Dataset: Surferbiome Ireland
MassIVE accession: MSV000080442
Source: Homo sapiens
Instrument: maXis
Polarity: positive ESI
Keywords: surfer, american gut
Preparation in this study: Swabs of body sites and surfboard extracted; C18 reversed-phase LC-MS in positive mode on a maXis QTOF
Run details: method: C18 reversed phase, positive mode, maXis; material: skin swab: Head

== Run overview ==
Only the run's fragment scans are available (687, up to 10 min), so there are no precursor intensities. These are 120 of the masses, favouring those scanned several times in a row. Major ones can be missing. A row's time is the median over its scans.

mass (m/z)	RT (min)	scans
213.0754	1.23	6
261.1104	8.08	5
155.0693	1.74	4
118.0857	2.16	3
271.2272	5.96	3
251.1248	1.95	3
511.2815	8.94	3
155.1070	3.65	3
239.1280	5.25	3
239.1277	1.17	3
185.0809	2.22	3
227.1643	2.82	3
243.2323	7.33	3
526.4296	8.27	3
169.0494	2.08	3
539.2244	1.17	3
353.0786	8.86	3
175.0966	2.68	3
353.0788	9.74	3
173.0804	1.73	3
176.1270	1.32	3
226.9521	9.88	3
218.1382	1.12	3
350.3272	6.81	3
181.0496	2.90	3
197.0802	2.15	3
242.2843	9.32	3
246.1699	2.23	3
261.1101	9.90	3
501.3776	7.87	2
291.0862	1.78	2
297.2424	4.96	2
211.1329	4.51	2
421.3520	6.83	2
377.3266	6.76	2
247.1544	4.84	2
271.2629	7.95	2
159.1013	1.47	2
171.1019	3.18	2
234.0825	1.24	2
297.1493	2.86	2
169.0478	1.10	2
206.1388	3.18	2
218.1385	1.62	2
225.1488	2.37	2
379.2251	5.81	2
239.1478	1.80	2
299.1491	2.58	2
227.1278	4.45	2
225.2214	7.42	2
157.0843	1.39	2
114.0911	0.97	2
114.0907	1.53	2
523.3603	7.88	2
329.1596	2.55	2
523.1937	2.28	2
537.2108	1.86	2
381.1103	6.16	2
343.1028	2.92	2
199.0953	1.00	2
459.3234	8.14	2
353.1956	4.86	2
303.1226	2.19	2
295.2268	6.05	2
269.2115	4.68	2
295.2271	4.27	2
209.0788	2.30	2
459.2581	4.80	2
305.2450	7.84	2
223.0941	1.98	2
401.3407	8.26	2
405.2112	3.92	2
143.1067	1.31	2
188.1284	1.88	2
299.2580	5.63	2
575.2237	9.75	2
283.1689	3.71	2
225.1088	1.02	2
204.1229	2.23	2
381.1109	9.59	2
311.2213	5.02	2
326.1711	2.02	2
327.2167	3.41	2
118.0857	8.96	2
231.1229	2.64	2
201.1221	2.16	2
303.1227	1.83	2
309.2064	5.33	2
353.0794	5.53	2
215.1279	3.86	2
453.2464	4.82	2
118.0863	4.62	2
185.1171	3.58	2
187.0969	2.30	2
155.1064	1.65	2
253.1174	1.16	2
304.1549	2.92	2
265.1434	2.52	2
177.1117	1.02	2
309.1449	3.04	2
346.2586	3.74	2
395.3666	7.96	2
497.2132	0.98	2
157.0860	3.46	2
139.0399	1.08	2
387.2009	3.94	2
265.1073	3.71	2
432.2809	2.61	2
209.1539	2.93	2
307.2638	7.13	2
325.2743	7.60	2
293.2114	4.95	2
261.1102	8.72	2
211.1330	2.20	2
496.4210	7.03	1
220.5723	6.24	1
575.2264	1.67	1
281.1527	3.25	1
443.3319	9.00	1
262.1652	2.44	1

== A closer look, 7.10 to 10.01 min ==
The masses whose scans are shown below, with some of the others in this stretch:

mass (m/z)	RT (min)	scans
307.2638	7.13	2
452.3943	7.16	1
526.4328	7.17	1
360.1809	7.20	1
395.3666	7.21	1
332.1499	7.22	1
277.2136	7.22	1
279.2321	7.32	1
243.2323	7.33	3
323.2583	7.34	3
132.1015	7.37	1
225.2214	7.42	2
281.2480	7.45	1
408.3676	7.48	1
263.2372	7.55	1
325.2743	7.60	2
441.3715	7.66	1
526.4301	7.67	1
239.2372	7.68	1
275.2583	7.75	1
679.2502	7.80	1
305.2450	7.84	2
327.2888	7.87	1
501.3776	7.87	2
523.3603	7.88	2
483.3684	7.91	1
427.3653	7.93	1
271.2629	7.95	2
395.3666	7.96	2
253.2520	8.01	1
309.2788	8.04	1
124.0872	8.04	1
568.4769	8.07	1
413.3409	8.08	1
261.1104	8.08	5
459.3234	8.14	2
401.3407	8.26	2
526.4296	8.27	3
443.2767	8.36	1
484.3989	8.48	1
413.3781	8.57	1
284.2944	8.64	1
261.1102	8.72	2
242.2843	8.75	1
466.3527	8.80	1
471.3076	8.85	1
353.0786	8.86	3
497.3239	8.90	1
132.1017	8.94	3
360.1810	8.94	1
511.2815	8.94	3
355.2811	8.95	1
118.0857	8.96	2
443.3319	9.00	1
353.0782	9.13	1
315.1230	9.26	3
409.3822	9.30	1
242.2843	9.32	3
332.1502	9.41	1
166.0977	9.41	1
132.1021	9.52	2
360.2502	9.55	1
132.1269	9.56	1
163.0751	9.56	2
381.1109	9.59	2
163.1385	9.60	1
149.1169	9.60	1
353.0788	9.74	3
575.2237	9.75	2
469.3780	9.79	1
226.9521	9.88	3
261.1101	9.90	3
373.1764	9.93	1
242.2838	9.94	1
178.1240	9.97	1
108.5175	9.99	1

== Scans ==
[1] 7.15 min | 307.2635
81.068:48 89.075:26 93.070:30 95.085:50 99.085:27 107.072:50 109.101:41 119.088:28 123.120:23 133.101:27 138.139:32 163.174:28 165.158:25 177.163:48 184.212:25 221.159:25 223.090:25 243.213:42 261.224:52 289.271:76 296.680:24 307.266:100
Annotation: By mass alone: 133.101 C10H13+, 109.101 C8H13+, 95.085 C7H11+, 93.070 C7H9+. Formula: undetermined. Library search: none.

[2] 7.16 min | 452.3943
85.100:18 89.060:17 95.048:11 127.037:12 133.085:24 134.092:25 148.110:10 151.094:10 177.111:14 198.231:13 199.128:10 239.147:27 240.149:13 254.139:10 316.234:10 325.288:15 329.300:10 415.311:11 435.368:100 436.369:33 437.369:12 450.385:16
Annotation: Precursor loses NH3 to 435.368. Ion formula probably C24H54NO6+. A better scan would help confirm this.

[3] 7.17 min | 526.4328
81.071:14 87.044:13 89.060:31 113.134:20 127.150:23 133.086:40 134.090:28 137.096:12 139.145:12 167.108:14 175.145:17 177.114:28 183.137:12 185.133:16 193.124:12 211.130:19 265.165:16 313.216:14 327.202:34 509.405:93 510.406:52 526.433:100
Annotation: Precursor loses NH3 to 509.405. Ion formula probably C27H60NO8+. A better scan would help confirm this. (p = 0.89)

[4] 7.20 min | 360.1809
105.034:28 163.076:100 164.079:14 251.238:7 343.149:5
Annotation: Composition C20H26NO5+; not identified further. A better scan would help confirm this. (p = 0.92)

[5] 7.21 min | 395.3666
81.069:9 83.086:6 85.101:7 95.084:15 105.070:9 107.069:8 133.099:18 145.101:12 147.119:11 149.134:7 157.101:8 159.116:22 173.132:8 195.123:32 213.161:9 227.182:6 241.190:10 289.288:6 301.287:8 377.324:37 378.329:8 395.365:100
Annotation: Ion formula probably C29H47+.

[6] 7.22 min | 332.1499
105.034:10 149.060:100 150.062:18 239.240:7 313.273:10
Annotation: [M+NH4]+ of C18H18O5; best candidate, uncertain: Diethylene glycol dibenzoate, O=C(OCCOCCOC(=O)c1ccccc1)c1ccccc1. A better scan would help confirm this. (p = 0.64).
Possible structures for C18H18O5 [M+NH4]+ (probability):
  Diethylene glycol dibenzoate, O=C(OCCOCCOC(=O)c1ccccc1)c1ccccc1 (64%)
  none of these (36%)

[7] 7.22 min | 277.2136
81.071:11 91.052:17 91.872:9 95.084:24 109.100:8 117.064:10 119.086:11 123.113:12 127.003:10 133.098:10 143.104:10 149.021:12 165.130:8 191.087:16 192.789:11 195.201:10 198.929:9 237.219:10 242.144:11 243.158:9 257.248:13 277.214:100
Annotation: Composition C16H30NaO2+; not identified further. Another ion of the same compound would help confirm this.

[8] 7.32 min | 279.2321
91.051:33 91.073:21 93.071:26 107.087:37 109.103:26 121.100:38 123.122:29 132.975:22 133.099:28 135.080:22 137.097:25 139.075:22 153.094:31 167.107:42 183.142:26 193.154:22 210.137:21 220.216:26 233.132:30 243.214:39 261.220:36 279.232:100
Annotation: Precursor loses H2O to 261.220. Composition C18H31O2+; not identified further. Some main peaks are unassigned, so the spectrum may be mixed.

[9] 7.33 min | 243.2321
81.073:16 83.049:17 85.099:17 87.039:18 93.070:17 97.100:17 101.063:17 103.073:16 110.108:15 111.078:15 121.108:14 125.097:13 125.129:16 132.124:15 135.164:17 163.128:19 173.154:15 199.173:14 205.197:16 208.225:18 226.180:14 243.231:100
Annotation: Ion formula probably C15H31O2+.

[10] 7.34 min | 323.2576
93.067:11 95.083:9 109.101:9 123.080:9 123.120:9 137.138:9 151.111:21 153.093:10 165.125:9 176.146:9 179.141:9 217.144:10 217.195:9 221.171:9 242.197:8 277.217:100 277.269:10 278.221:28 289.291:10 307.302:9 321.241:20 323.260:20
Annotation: Ion formula probably C20H35O3+. (p = 0.88)

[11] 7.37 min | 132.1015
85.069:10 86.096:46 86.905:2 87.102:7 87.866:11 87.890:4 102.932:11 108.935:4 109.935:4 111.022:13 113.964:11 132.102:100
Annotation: Precursor loses CH2O2 to 86.096. Composition C6H14NO2+; not identified further. A better scan would help confirm this.

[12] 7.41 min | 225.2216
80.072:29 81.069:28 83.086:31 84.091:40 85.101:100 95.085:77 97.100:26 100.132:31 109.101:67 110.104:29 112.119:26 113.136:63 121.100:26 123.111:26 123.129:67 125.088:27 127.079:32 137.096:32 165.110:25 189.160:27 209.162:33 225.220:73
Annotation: Ion formula probably C15H29O+. Some main peaks are unassigned, so the spectrum may be mixed.

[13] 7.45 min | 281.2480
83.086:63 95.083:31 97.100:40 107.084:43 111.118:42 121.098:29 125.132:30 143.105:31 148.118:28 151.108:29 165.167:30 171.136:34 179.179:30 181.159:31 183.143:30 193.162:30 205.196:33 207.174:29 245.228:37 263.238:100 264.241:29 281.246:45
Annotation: Precursor loses H2O to 263.238. Composition C18H33O2+; not identified further.

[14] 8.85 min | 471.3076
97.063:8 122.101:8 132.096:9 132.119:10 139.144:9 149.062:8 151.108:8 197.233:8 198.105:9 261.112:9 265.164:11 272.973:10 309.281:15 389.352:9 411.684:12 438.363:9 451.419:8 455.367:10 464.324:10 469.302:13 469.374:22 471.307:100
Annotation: Ion formula probably C27H44NaO5+. Another ion of the same compound would help confirm this.

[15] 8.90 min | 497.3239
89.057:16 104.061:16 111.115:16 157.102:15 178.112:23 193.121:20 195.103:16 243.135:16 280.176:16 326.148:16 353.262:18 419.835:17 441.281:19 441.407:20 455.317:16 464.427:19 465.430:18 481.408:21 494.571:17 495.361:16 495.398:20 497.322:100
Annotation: Ion formula probably C29H46NaO5+. Another ion of the same compound would help confirm this. Some main peaks are unassigned, so the spectrum may be mixed.

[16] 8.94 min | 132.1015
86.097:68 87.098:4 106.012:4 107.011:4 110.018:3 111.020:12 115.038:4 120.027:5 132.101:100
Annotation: Likely formula C6H13NO2 ([M+H]+, ion C6H14NO2+). A better scan would help confirm this. (p = 0.90).
Possible structures for C6H13NO2 [M+H]+ (probability):
  Isoleucine, CCC(C)C(N)C(=O)O (12%)
  Leucine, CC(C)CC(N)C(=O)O (5%)
  none of these (83%)

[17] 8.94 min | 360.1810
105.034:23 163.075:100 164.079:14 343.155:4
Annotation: Fragment formulas: 163.075 C10H11O2+, 105.034 C7H5O+. [M+NH4]+ of C20H22O5; best candidate, uncertain: Di(propylene glycol) dibenzoate, CC(COCC(C)OC(=O)c1ccccc1)OC(=O)c1ccccc1. (p = 0.61).
Possible structures for C20H22O5 [M+NH4]+ (probability):
  Di(propylene glycol) dibenzoate, CC(COCC(C)OC(=O)c1ccccc1)OC(=O)c1ccccc1 (61%)
  2-(2-benzoyloxypropoxy)propyl benzoate, CC(COC(=O)c1ccccc1)OCC(C)OC(=O)c1ccccc1 (14%)
  2-(1-benzoyloxypropan-2-yloxy)propyl benzoate, CC(COC(=O)c1ccccc1)OC(C)COC(=O)c1ccccc1 (6%)
  3-(3-benzoyloxypropoxy)propyl benzoate, O=C(OCCCOCCCOC(=O)c1ccccc1)c1ccccc1 (4%)
  none of these (15%)

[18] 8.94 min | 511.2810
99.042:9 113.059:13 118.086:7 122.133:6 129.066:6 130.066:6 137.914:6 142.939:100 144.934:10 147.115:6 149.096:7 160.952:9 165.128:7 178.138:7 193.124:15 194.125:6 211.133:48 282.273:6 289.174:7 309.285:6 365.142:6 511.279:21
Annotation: By mass alone: 165.128 C11H17O+, 149.096 C10H13O+, 130.066 C9H8N+, 118.086 C5H12NO2+. Formula: undetermined. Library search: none.

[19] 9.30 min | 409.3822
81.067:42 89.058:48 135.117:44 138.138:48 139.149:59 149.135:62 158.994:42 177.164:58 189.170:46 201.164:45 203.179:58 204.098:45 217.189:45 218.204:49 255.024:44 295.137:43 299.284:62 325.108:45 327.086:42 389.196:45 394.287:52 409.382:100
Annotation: Ion formula probably C30H49+. A better scan would help confirm this. Some main peaks are unassigned, so the spectrum may be mixed.

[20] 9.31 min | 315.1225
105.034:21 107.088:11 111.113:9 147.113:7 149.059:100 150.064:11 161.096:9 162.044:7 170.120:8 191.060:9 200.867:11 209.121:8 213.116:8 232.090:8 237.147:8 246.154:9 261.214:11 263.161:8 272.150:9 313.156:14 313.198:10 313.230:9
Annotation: [M+H]+ of C18H18O5; probably Diethylene glycol dibenzoate, O=C(OCCOCCOC(=O)c1ccccc1)c1ccccc1 or a near isomer. (p = 0.71).
Possible structures for C18H18O5 [M+H]+ (probability):
  Diethylene glycol dibenzoate, O=C(OCCOCCOC(=O)c1ccccc1)c1ccccc1 (43%)
  none of these (57%)

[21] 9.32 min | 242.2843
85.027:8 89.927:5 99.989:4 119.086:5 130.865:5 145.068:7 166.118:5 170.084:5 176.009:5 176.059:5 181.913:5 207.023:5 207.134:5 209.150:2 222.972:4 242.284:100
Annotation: Ion formula probably C16H36N+.

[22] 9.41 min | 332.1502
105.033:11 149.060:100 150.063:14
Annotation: Ion formula probably C18H22NO5+. Another ion of the same compound would help confirm this. (p = 0.88)

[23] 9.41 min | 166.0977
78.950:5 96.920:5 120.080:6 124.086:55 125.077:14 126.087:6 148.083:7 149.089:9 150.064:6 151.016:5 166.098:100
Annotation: Precursor loses C2H2O to 124.086. Likely formula C8H11N3O ([M+H]+, ion C8H12N3O+). A better scan would help confirm this. (p = 0.82).
Possible structures for C8H11N3O [M+H]+ (probability):
  N-(4,6-dimethylpyrimidin-2-yl)acetamide, CC(=O)Nc1nc(C)cc(C)n1 (28%)
  N-(2,4-diaminophenyl)acetamide, CC(=O)Nc1ccc(N)cc1N (4%)
  none of these (68%)

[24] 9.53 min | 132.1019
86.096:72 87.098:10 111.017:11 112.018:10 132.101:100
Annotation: Precursor loses CH2O2 to 86.096. [M+H]+ of C6H13NO2; a weak lead is Leucine, CC(C)CC(N)C(=O)O or something close to it. (p = 0.63)

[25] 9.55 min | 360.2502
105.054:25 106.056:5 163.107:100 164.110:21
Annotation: Formula candidates: C17H34N3O5+, score 0.57. If right, neutral C17H33N3O5, [M+H]+. Under C17H34N3O5+: fragment formulas: 163.107 C6H15N2O3+, 105.054 C4H9O3+. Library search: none.

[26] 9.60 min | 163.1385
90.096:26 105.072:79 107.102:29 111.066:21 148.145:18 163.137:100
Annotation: Formula: undetermined. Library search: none.

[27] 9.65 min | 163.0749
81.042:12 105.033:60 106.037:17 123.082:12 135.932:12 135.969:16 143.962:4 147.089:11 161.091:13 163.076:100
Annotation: Composition C10H11O2+; not identified further. A better scan would help confirm this.

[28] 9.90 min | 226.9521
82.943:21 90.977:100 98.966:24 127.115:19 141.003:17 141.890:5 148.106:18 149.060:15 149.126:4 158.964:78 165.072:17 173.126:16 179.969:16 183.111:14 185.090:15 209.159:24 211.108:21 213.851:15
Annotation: Likely salt cluster ion. A better scan would help confirm this. (p = 0.95)

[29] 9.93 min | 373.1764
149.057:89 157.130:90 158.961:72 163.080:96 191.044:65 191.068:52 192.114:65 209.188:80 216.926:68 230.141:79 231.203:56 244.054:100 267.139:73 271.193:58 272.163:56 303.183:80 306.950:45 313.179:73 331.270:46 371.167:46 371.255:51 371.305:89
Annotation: Ion formula probably C20H25N2O5+.

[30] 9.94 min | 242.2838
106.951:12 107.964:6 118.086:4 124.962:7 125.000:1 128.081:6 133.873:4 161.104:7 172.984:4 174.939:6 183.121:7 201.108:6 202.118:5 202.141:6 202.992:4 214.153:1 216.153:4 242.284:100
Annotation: Ion formula probably C16H36N+. A better scan would help confirm this.

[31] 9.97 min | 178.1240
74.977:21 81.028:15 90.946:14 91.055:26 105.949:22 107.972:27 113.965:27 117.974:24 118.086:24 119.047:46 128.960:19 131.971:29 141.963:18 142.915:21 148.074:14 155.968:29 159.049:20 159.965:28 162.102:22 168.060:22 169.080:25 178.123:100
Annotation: Composition C11H16NO+; not identified further. A better scan would help confirm this. Some main peaks are unassigned, so the spectrum may be mixed.

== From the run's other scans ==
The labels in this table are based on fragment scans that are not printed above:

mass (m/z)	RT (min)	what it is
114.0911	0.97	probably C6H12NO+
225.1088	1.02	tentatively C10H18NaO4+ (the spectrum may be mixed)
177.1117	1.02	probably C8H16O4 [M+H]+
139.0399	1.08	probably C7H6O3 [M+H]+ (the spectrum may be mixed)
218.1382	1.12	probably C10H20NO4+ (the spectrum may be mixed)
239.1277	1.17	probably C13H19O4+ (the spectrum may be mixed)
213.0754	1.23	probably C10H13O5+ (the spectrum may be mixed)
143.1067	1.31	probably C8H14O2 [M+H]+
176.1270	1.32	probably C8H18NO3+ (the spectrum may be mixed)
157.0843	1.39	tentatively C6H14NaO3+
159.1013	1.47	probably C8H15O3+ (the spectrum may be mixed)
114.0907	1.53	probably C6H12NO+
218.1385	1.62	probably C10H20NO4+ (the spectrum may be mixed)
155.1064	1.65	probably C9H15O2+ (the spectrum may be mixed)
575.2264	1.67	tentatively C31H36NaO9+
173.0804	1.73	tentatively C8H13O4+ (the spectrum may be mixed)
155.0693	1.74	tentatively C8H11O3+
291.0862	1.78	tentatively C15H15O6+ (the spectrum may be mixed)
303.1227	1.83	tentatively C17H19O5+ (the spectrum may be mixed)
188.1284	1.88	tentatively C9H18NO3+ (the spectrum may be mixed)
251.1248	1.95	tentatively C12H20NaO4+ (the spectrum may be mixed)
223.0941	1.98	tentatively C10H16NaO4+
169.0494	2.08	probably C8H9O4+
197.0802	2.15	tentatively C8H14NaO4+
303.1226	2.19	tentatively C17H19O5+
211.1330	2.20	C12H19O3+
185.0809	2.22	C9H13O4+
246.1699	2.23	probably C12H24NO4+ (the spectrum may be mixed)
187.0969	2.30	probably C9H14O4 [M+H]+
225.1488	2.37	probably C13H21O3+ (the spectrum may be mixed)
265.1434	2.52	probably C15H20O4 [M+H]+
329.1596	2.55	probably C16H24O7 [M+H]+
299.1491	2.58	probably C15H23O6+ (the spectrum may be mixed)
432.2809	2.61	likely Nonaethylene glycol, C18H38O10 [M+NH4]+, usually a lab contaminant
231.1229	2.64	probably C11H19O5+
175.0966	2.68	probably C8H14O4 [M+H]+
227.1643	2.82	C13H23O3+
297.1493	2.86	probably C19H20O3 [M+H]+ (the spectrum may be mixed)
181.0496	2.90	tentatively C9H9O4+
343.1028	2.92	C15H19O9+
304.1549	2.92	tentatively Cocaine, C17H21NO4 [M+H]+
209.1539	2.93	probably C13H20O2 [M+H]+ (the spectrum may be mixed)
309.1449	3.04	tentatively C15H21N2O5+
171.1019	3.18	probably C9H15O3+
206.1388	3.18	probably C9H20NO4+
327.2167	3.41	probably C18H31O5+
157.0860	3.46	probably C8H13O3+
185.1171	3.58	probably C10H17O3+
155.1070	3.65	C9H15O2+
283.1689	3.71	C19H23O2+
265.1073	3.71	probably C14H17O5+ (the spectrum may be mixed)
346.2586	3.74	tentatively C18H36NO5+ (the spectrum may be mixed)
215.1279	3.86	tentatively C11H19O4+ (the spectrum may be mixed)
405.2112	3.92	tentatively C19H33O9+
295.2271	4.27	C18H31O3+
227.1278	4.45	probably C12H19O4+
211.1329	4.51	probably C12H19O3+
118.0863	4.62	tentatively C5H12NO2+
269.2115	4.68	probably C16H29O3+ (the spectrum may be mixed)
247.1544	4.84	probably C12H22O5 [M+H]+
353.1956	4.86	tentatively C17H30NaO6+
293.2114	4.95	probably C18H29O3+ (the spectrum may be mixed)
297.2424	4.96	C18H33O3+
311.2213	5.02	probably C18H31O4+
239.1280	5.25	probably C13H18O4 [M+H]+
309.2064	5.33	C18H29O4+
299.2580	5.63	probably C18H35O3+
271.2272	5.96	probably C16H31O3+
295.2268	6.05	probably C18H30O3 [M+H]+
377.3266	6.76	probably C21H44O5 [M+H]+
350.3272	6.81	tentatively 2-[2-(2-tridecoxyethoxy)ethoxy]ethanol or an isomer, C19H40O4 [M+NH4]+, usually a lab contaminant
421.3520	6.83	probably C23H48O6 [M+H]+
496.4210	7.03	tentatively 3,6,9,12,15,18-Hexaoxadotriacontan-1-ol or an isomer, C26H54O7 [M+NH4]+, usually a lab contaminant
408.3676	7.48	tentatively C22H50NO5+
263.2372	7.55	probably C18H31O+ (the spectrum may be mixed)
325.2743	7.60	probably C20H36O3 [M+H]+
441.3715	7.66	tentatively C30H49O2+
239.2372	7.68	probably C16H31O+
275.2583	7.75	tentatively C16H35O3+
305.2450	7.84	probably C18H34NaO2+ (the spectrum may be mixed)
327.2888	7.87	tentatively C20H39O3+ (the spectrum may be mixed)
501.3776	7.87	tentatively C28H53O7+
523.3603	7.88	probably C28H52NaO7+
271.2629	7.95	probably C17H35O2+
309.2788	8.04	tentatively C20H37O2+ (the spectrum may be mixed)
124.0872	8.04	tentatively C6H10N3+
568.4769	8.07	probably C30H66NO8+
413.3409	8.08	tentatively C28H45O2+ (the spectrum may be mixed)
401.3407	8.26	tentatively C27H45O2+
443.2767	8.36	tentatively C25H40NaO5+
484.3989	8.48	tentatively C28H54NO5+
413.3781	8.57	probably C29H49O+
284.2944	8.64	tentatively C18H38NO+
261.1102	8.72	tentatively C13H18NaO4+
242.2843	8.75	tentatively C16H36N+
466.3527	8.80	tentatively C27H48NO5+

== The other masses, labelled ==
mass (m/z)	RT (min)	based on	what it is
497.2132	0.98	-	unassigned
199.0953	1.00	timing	probably [M+Na]+ of the molecule that gives 177.1117 (C8H16O4)
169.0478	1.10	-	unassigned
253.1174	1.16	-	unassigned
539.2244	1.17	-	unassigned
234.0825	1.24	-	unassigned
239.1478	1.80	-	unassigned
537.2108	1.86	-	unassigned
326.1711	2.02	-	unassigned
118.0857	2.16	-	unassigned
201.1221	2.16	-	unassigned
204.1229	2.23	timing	probably [M+NH4]+ of the molecule that gives 187.0969 (C9H14O4)
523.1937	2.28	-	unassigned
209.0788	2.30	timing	probably [M+Na]+ of the molecule that gives 187.0969 (C9H14O4)
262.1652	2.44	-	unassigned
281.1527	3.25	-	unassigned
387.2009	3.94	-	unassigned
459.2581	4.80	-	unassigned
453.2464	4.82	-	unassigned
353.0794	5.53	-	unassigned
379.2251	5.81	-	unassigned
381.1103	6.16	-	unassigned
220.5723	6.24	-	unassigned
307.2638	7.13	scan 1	unassigned
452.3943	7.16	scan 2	tentatively C24H54NO6+
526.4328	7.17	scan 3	tentatively C27H60NO8+
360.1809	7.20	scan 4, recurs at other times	probably C20H26NO5+ (perhaps background, or a peak's tail)
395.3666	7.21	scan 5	tentatively C29H47+
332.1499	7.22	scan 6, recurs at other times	tentatively Diethylene glycol dibenzoate, C18H18O5 [M+NH4]+, usually a lab contaminant (perhaps background, or a peak's tail)
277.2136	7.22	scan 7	probably C16H30NaO2+
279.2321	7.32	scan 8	probably C18H31O2+ (the spectrum may be mixed)
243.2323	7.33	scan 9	tentatively C15H31O2+
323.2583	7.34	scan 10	tentatively C20H35O3+
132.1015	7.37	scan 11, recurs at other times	probably C6H14NO2+ (perhaps background, or a peak's tail)
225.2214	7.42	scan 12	tentatively C15H29O+ (the spectrum may be mixed)
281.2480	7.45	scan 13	probably C18H33O2+
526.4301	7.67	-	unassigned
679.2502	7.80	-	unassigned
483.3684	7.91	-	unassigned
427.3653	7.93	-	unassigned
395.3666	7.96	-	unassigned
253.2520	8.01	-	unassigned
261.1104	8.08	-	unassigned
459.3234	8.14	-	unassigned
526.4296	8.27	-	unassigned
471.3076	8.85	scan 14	tentatively C27H44NaO5+
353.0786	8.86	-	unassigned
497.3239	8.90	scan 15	tentatively C29H46NaO5+ (the spectrum may be mixed)
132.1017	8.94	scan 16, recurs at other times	probably C6H13NO2 [M+H]+ (perhaps background, or a peak's tail)
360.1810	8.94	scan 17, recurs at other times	tentatively Di(propylene glycol) dibenzoate, C20H22O5 [M+NH4]+, usually a lab contaminant (perhaps background, or a peak's tail)
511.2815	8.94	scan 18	unassigned
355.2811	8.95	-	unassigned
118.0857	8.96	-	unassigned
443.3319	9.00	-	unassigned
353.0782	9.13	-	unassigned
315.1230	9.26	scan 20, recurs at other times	likely Diethylene glycol dibenzoate or an isomer, C18H18O5 [M+H]+, usually a lab contaminant (perhaps background, or a peak's tail)
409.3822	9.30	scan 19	tentatively C30H49+ (the spectrum may be mixed)
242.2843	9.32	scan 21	tentatively C16H36N+
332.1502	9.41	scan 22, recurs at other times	tentatively C18H22NO5+ (perhaps background, or a peak's tail)
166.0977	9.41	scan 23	probably C8H11N3O [M+H]+
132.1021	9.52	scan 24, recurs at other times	tentatively Leucine or an isomer, C6H13NO2 [M+H]+ (perhaps background, or a peak's tail)
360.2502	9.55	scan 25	unassigned
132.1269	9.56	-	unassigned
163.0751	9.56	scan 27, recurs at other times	probably C10H11O2+ (perhaps background, or a peak's tail)
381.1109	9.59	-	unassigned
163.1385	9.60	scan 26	unassigned
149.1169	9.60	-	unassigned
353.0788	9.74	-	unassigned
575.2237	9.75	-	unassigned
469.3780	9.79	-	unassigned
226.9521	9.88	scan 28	probably a salt cluster ion
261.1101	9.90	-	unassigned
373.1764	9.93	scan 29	tentatively C20H25N2O5+
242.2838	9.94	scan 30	tentatively C16H36N+
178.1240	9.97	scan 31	probably C11H16NO+ (the spectrum may be mixed)
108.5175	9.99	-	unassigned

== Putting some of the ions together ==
- At 1.02 min, 2 masses probably come from one molecule, C8H16O4: 177.1117 [M+H]+ and 199.0953 [M+Na]+.
- At 2.30 min, 3 masses probably come from one molecule, C9H14O4: 187.0969 [M+H]+, 209.0788 [M+Na]+ and 204.1229 [M+NH4]+.